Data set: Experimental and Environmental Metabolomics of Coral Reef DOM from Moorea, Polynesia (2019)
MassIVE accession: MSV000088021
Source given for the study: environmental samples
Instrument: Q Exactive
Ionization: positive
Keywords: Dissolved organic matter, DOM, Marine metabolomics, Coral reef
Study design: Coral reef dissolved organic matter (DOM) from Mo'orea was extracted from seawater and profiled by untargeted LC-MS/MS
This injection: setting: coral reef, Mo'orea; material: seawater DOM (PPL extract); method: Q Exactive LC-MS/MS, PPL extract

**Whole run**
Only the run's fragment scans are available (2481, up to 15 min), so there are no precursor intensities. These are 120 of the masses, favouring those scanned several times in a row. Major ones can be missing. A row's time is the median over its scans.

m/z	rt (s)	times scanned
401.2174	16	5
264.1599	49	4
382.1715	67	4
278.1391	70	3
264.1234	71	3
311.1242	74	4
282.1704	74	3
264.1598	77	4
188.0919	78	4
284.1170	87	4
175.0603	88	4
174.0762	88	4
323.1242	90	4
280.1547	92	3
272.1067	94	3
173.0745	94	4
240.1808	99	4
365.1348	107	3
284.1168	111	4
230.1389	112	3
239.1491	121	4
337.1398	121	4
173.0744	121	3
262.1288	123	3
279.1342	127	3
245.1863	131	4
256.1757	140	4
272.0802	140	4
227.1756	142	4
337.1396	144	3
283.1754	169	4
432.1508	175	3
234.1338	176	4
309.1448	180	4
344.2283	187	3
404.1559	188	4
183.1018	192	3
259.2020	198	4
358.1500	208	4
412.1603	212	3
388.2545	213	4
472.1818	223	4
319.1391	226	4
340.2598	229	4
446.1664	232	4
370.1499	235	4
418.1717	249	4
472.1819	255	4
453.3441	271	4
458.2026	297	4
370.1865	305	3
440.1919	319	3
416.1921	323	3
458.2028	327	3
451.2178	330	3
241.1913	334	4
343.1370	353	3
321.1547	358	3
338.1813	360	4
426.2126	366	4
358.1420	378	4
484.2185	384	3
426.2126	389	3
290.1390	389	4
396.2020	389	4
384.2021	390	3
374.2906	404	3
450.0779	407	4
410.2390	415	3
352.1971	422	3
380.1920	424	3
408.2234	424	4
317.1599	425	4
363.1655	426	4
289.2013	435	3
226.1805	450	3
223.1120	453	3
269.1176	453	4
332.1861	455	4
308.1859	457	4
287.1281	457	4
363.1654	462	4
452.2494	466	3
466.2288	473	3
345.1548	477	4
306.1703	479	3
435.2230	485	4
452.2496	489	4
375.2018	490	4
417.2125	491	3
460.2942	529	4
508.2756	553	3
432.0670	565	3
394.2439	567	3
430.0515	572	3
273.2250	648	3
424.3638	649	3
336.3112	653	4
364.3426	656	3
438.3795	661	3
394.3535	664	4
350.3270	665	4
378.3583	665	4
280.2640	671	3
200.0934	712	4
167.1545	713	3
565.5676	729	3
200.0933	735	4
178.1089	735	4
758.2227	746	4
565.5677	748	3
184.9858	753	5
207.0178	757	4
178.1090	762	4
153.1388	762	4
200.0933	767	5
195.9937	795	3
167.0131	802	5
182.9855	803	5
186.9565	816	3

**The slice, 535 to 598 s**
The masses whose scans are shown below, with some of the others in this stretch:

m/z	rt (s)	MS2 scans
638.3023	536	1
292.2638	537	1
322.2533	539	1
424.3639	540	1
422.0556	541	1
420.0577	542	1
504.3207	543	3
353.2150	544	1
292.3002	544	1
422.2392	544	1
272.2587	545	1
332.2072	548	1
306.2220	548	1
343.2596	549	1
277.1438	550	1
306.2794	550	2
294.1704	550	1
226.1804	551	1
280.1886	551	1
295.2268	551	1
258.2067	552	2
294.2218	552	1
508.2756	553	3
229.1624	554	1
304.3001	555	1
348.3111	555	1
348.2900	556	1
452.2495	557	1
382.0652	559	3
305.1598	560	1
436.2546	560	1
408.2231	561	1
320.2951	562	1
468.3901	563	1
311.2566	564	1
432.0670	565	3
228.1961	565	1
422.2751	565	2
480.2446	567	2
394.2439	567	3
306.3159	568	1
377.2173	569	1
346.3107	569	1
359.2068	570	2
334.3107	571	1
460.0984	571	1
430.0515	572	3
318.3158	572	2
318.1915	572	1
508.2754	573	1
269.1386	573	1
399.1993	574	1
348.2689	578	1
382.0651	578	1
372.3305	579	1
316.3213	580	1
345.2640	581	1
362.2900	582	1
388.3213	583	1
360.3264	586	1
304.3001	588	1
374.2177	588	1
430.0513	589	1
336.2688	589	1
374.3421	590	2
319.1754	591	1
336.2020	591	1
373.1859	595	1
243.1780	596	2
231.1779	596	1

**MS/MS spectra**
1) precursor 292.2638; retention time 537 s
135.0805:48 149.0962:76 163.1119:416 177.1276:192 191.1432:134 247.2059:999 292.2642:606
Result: Fragments: 247.2059 C17H27O+, 191.1432 C13H19O+, 177.1276 C12H17O+, 163.1119 C11H15O+, 149.0962 C10H13O+, 135.0805 C9H11O+. Composition C19H34NO+; not identified further. Class: Benzene and substituted derivatives.

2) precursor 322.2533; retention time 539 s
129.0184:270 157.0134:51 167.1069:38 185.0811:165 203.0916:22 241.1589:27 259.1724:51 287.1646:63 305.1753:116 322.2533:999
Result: Unknown.

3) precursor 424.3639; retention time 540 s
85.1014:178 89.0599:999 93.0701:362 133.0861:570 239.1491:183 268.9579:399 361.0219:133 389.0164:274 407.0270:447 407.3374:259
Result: Mass differences fit NH3 to 407.3374. [M+NH4]+ of C22H46O6; probably Laureth-5, CCCCCCCCCCCCOCCOCCOCCOCCOCCO or a near isomer. Class: Organooxygen compounds.
Structure candidates for C22H46O6 [M+NH4]+, most likely first:
Laureth-5, CCCCCCCCCCCCOCCOCCOCCOCCOCCO, p=45%
none of these, p=55%

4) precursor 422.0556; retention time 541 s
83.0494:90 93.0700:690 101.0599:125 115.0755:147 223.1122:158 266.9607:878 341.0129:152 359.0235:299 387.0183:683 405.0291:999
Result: Mass differences fit NH3 to 405.0291, H2O + NH3 to 387.0183. Fragments with one fitting formula: 115.0755 C6H11O2+, 101.0599 C5H9O2+, 93.0700 C7H9+, 83.0494 C5H7O+. Ranked ion formulas (unconfirmed): C20H18Cl2NO5+, score 0.36; C18H16NO9S+, score 0.12.

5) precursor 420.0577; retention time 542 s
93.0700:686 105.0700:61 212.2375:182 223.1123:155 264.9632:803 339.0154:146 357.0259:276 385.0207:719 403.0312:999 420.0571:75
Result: Mass differences fit NH3 to 403.0312, H2O + NH3 to 385.0207. Fragments with one fitting formula: 105.0700 C8H9+, 93.0700 C7H9+. Ranked ion formulas (unconfirmed): C19H18NO6S2+, score 0.28.

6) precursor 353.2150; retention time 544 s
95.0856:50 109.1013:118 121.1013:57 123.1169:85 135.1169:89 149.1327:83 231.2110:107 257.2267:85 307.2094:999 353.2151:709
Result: Likely formula C20H32O3S ([M+H]+, ion C20H33O3S+).

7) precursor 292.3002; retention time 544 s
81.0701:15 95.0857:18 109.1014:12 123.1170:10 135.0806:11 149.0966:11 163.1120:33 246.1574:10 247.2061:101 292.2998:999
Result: Fragments with one fitting formula: 123.1170 C9H15+, 109.1014 C8H13+, 95.0857 C7H11+, 81.0701 C6H9+.

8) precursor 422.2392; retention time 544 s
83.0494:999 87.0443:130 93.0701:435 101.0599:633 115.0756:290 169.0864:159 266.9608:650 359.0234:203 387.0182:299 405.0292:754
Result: Tentative composition C19H36NO9+.

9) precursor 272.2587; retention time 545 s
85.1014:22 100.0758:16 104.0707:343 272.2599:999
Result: Fragments: 104.0707 C4H10NO2+, 100.0758 C5H10NO+, 85.1014 C6H13+. [M+H]+ of C16H33NO2; probably 2-(Dodecyldimethylammonio)acetate, CCCCCCCCCCCC[N+](C)(C)CC(=O)[O-] or a near isomer. Class: Carboxylic acids and derivatives.

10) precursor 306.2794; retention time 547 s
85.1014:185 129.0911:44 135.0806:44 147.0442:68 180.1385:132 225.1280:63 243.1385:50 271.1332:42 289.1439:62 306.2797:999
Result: Peaks explained: 180.1385 C11H18NO+, 135.0806 C9H11O+, 85.1014 C6H13+. Composition C20H36NO+; not identified further.

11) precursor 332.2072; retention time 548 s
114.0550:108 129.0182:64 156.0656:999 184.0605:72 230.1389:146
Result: Peaks explained: 230.1389 C11H20NO4+, 156.0656 C7H10NO3+. Likely formula C16H29NO6 ([M+H]+, ion C16H30NO6+).

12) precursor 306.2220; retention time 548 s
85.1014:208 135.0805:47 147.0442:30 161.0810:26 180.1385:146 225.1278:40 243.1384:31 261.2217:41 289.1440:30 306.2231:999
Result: Fragments with one fitting formula: 85.1014 C6H13+.

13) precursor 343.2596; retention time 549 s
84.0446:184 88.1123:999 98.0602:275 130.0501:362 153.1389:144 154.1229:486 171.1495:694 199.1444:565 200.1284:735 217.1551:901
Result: Composition C18H35N2O4+; not identified further. Class: Carboxylic acids and derivatives.

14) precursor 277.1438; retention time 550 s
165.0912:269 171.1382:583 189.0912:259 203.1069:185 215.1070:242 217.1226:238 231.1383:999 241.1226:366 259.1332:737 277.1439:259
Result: Peaks explained: 259.1332 C16H19O3+, 241.1226 C16H17O2+, 231.1383 C15H19O2+, 165.0912 C10H13O2+. Composition C16H21O4+; not identified further.

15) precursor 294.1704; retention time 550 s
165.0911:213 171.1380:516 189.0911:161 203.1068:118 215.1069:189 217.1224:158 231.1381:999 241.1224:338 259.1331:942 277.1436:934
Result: Peaks explained: 277.1436 C16H21O4+, 259.1331 C16H19O3+, 231.1381 C15H19O2+. Likely formula C16H20O4 ([M+NH4]+, ion C16H24NO4+).
Structure candidates for C16H20O4 [M+NH4]+, most likely first:
CC1=C(C)C(=O)C(CCC2(C)CCC(=O)O2)=C(C)C1=O, p=24%
CC(=CCC1=C(C)C(=O)C(C)=C(C)C1=O)CCC(=O)O, p=16%
none of these, p=60%

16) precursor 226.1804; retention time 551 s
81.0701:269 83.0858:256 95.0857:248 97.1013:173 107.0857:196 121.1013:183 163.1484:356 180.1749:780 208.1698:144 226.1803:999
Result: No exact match. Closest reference: Brassylic acid, O=C(O)CCCCCCCCCCCC(=O)O ([M+H-H2O]+ 227.1642), shifted by -0.9840 (+HN -O). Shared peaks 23, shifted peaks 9. Ion formula C13H24NO2+. Reads as O replaced by NH (such as acid to amide). The formula is firmer than the structure.

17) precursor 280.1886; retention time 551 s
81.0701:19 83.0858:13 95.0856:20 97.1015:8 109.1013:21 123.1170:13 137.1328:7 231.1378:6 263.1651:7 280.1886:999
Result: Likely formula C14H27NO3 ([M+Na]+, ion C14H27NNaO3+). Class: Fatty Acyls. This ion alone may not settle the call.

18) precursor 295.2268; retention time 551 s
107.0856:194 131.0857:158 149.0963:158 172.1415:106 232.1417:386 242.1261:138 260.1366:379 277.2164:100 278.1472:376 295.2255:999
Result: Mass differences fit H2O to 277.2164. Composition C18H31O3+; not identified further.

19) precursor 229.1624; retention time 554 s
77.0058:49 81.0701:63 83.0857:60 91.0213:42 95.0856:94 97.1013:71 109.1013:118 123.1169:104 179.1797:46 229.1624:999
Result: Likely formula C13H24OS ([M+H]+, ion C13H25OS+).

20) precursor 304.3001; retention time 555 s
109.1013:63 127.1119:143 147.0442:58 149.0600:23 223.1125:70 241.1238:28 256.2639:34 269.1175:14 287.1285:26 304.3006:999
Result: Tentative composition C21H38N+. A better scan would help confirm this.

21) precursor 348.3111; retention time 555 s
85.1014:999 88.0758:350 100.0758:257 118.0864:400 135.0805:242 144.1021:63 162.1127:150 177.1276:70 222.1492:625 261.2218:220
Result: Likely formula C19H41NO4 ([M+H]+, ion C19H42NO4+).
Structure candidates for C19H41NO4 [M+H]+, most likely first:
1-[bis(2-hydroxyethyl)amino]-3-dodecoxypropan-2-ol, CCCCCCCCCCCCOCC(O)CN(CCO)CCO, p=27%
none of these, p=73%

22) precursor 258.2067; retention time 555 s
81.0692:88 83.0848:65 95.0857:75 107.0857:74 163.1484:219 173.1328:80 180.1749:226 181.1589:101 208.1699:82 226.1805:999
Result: Comes out with scan 17, and the two masses fit one molecule, C14H27NO3, as [M+Na]+ there and [M+H]+ here. That would make the ion C14H28NO3+.
Structure candidates for C14H27NO3 [M+H]+, most likely first:
COC(=O)CCCCCCCCCCCC(N)=O (in silico), p=9%
14-amino-14-oxotetradecanoic acid, NC(=O)CCCCCCCCCCCCC(=O)O (in silico), p=3%
none of these, p=88%

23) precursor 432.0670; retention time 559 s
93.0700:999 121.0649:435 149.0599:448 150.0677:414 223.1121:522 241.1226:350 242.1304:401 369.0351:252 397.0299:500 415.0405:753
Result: Mass differences fit NH3 to 415.0405, H2O + NH3 to 397.0299. Tentative composition C18H19BrN5O3+.

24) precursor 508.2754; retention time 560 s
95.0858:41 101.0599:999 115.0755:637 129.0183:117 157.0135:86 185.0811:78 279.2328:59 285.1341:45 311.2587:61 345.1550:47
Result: Likely formula C23H38O11 ([M+NH4]+, ion C23H42NO11+). Class: Carboxylic acids and derivatives.

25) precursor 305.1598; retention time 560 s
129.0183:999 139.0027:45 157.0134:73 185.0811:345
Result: Fragment formulas: 185.0811 C9H13O4+, 129.0183 C5H5O4+. [M+H]+ of C14H24O7; a weak lead is 5-butoxy-3-butoxycarbonyl-3-hydroxy-5-oxopentanoic acid, CCCCOC(=O)CC(O)(CC(=O)O)C(=O)OCCCC or something close to it. Class: Carboxylic acids and derivatives.
Structure candidates for C14H24O7 [M+H]+, most likely first:
5-butoxy-3-butoxycarbonyl-3-hydroxy-5-oxopentanoic acid, CCCCOC(=O)CC(O)(CC(=O)O)C(=O)OCCCC, p=31%
1,3-Dibutyl citrate, CCCCOC(=O)CC(O)(CC(=O)OCCCC)C(=O)O, p=22%
CCCCOC(=O)CC(O)(CC(=O)OCC)C(=O)OCC, p=3%
none of these, p=44%

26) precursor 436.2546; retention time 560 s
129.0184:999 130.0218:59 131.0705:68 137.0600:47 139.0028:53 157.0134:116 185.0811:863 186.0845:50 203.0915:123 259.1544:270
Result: [M+NH4]+ of C20H34O9; a weak lead is CCCCOC(=O)COC(=O)CC(O)(CC(=O)OCCCC)C(=O)OCCCC or something close to it. Class: Carboxylic acids and derivatives.
Structure candidates for C20H34O9 [M+NH4]+, most likely first:
CCCCOC(=O)COC(=O)CC(O)(CC(=O)OCCCC)C(=O)OCCCC, p=14%
CCCCOC(=O)COC(=O)C(O)(CC(=O)OCCCC)CC(=O)OCCCC, p=6%
none of these, p=80%

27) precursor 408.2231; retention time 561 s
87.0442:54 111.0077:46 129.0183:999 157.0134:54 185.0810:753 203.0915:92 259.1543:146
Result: [M+NH4]+ of C18H30O9; a weak lead is CCCCOC(=O)CC(O)(CC(=O)OCC(=O)OCC)C(=O)OCCCC or something close to it. Class: Carboxylic acids and derivatives.
Structure candidates for C18H30O9 [M+NH4]+, most likely first:
CCCCOC(=O)CC(O)(CC(=O)OCC(=O)OCC)C(=O)OCCCC, p=9%
CCCCOC(=O)CC(O)(CC(=O)OCCCC)C(=O)OCC(=O)OCC, p=7%
CCCCOC(=O)CC(O)(CC(=O)OCCCC(=O)O)C(=O)OCCCC (in silico), p=6%
CCCCOC(=O)CC(CC(=O)OCCCC)(OC(=O)OCC)C(=O)OC, p=4%
none of these, p=74%

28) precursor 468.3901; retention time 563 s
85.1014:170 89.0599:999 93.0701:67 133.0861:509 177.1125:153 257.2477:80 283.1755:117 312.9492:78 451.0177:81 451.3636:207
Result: Mass differences fit NH3 to 451.3636. Likely formula C24H50O7 ([M+NH4]+, ion C24H54NO7+). Class: Organooxygen compounds.
Structure candidates for C24H50O7 [M+NH4]+, most likely first:
Hexaethylene glycol monododecyl ether, CCCCCCCCCCCCOCCOCCOCCOCCOCCOCCO, p=38%
CCCCCCCCCCC(C)OCCOCCOCCOCCOCCOCCO (in silico), p=5%
none of these, p=57%

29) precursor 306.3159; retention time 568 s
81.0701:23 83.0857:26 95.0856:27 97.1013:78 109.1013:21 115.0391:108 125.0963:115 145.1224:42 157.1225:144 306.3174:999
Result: Fragments with one fitting formula: 109.1013 C8H13+, 97.1013 C7H13+, 95.0856 C7H11+, 83.0857 C6H11+, 81.0701 C6H9+.

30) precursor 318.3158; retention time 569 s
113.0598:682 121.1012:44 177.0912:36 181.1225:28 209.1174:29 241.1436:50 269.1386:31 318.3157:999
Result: Fragments with one fitting formula: 121.1012 C9H13+, 113.0598 C6H9O2+.

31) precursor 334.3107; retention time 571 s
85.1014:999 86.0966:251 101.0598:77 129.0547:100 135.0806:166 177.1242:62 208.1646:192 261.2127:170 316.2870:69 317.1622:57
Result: Fragment formulas: 135.0806 C9H11O+, 86.0966 C5H12N+, 85.1014 C6H13+. Tentative composition C22H40NO+.

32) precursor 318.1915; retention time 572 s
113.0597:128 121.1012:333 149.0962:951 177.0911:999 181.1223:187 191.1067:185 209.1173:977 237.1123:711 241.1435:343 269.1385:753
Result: Assigned product ions: 209.1173 C12H17O3+, 149.0962 C10H13O+. Likely formula C15H24O6 ([M+NH4]+, ion C15H28NO6+).

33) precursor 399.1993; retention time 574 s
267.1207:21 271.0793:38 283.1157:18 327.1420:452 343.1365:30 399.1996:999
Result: Likely formula C18H32O8 ([M+Na]+, ion C18H32NaO8+). Class: Carboxylic acids and derivatives.

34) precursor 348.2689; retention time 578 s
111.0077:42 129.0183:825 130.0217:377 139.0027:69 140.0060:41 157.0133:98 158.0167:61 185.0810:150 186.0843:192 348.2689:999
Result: Fragments with one fitting formula: 129.0183 C5H5O4+, 111.0077 C5H3O3+.

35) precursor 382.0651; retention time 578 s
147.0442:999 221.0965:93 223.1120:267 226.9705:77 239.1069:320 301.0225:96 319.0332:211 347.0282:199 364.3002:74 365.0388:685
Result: Peaks explained: 365.0388 C17H18BrO4+, 347.0282 C17H16BrO3+, 319.0332 C16H16BrO2+, 239.1069 C16H15O2+, 223.1120 C16H15O+, 147.0442 C9H7O2+. Likely formula C17H17BrO4 ([M+NH4]+, ion C17H21BrNO4+).

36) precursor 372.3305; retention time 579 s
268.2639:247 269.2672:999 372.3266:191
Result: Tentative composition C21H43N2O3+. The selected precursor is its M+1 isotope peak.

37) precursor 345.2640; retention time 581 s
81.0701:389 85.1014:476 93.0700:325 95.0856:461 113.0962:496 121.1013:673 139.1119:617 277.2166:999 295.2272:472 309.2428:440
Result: Mass differences fit 2 H2O to 309.2428. Tentatively the lipid FA 18:1;O3 methyl ester (C19H36O5, [M+H]+).

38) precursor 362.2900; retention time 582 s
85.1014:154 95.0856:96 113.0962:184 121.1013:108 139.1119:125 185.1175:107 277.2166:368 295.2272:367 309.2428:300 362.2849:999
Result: Comes out with scan 37, and together they fit one molecule, C19H36O5, as [M+H]+ there and [M+NH4]+ here. From this scan alone: Fragments with one fitting formula: 139.1119 C9H15O+, 121.1013 C9H13+, 113.0962 C7H13O+, 95.0856 C7H11+, 85.1014 C6H13+. Ranked ion formulas (unconfirmed): C19H40NO5+, score 0.80.

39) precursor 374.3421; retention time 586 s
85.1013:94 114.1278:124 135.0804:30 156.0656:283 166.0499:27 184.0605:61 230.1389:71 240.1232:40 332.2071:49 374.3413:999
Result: Likely formula C25H43NO ([M+H]+, ion C25H44NO+).

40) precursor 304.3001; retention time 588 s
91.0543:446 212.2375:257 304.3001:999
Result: Peaks explained: 212.2375 C14H30N+, 91.0543 C7H7+. [M]+ of C21H38N: Benzododecinium, CCCCCCCCCCCC[N+](C)(C)Cc1ccccc1, or an isomer much like it. Class: Benzene and substituted derivatives.

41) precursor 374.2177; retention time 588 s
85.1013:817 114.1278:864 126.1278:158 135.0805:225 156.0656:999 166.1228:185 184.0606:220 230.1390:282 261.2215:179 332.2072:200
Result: Mass differences fit C2H2O to 332.2072. Assigned ions: 156.0656 C7H10NO3+, 114.1278 C7H16N+. Likely formula C18H31NO7 ([M+H]+, ion C18H32NO7+).

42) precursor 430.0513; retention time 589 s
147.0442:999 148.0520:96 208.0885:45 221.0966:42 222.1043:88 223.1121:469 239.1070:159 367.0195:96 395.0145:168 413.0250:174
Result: Mass differences fit NH3 to 413.0250, H2O + NH3 to 395.0145.

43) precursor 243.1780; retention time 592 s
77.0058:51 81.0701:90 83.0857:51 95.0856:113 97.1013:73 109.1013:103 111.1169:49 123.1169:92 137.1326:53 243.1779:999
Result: Fragment formulas: 109.1013 C8H13+, 95.0856 C7H11+. Likely formula C14H26OS ([M+H]+, ion C14H27OS+).

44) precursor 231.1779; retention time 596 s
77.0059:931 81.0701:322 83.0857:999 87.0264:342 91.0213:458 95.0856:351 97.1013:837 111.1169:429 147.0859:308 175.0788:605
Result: Ranked ion formulas (unconfirmed): C13H27OS+, score 0.59. Top candidate: [M+H]+ of C13H26OS. If C13H27OS+: fragment formulas: 83.0857 C6H11+, 77.0059 C2H5OS+.

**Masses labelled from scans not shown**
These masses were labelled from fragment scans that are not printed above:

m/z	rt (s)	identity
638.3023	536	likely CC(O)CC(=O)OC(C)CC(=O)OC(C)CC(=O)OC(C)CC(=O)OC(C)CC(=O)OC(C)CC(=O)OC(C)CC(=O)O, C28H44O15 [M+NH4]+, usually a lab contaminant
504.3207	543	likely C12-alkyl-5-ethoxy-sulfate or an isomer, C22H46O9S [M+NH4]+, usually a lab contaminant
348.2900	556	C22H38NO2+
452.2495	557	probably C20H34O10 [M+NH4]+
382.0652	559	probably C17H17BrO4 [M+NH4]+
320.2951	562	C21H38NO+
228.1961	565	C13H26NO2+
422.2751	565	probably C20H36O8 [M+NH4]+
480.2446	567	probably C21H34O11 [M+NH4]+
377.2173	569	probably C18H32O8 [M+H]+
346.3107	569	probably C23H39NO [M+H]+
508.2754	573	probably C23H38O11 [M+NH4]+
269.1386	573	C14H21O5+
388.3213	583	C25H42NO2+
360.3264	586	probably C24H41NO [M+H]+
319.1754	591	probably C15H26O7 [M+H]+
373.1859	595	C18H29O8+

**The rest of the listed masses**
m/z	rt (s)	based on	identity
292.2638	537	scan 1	C19H34NO+
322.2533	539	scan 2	not assigned
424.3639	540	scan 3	likely Laureth-5 or an isomer, C22H46O6 [M+NH4]+, usually a lab contaminant
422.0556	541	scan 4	not assigned
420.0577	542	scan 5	not assigned
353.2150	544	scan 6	probably C20H32O3S [M+H]+
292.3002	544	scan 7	not assigned
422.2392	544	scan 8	tentatively C19H36NO9+
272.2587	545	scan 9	likely 2-(Dodecyldimethylammonio)acetate or an isomer, C16H33NO2 [M+H]+, usually a lab contaminant
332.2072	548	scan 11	probably C16H29NO6 [M+H]+
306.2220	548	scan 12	not assigned
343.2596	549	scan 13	C18H35N2O4+
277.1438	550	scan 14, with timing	probably [M+H]+ of the molecule that gives 294.1704 (C16H20O4)
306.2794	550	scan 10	probably C20H36NO+
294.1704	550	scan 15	probably C16H20O4 [M+NH4]+
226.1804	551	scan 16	C13H24NO2+
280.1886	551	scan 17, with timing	probably [M+Na]+ of the molecule that gives 258.2067 (C14H27NO3)
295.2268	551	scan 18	probably C18H31O3+
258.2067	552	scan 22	probably C14H27NO3 [M+H]+
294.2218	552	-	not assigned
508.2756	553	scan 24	probably C23H38O11 [M+NH4]+
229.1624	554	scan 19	probably C13H24OS [M+H]+
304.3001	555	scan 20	tentatively C21H38N+
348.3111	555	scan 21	probably C19H41NO4 [M+H]+
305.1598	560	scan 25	tentatively 5-butoxy-3-butoxycarbonyl-3-hydroxy-5-oxopentanoic acid or an isomer, C14H24O7 [M+H]+
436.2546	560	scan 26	tentatively CCCCOC(=O)COC(=O)CC(O)(CC(=O)OCCCC)C(=O)OCCCC or an isomer, C20H34O9 [M+NH4]+, usually a lab contaminant
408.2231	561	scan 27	tentatively CCCCOC(=O)CC(O)(CC(=O)OCC(=O)OCC)C(=O)OCCCC or an isomer, C18H30O9 [M+NH4]+
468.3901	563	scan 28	probably C24H50O7 [M+NH4]+
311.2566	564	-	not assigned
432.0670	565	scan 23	tentatively C18H19BrN5O3+
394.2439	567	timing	probably [M+NH4]+ of the molecule that gives 377.2173 (C18H32O8)
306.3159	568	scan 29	not assigned
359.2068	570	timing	probably [M+H-H2O]+ of the molecule that gives 377.2173 (C18H32O8)
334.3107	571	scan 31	tentatively C22H40NO+
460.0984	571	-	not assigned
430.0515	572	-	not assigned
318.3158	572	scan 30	not assigned
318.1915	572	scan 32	probably C15H24O6 [M+NH4]+
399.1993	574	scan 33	probably C18H32O8 [M+Na]+
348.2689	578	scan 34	not assigned
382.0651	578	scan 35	probably C17H17BrO4 [M+NH4]+
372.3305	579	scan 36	perhaps an isotope peak of C21H43N2O3+
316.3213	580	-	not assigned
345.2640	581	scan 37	tentatively FA 18:1;O3 methyl ester, C19H36O5 [M+H]+
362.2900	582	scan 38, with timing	probably [M+NH4]+ of the molecule that gives 345.2640 (tentatively FA 18:1;O3 methyl ester)
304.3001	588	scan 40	Benzododecinium or an isomer, C21H38N [M]+, usually a lab contaminant
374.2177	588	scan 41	probably C18H31NO7 [M+H]+
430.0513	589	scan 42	not assigned
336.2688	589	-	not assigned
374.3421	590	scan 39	probably C25H43NO [M+H]+
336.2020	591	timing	probably [M+NH4]+ of the molecule that gives 319.1754 (C15H26O7)
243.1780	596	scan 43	probably C14H26OS [M+H]+
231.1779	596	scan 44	not assigned

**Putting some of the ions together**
- At 550 s, 2 masses probably come from one molecule, C16H20O4: 294.1704 [M+NH4]+ and 277.1438 [M+H]+.
- At 552 s, 2 masses probably come from one molecule, C14H27NO3: 258.2067 [M+H]+ and 280.1886 [M+Na]+.
- At 569 s, 3 masses probably come from one molecule, C18H32O8: 377.2173 [M+H]+, 394.2439 [M+NH4]+ and 359.2068 [M+H-H2O]+.
- At 581 s, 2 masses probably come from one molecule, tentatively FA 18:1;O3 methyl ester (C19H36O5): 345.2640 [M+H]+ and 362.2900 [M+NH4]+.
- At 591 s, 2 masses probably come from one molecule, C15H26O7: 319.1754 [M+H]+ and 336.2020 [M+NH4]+.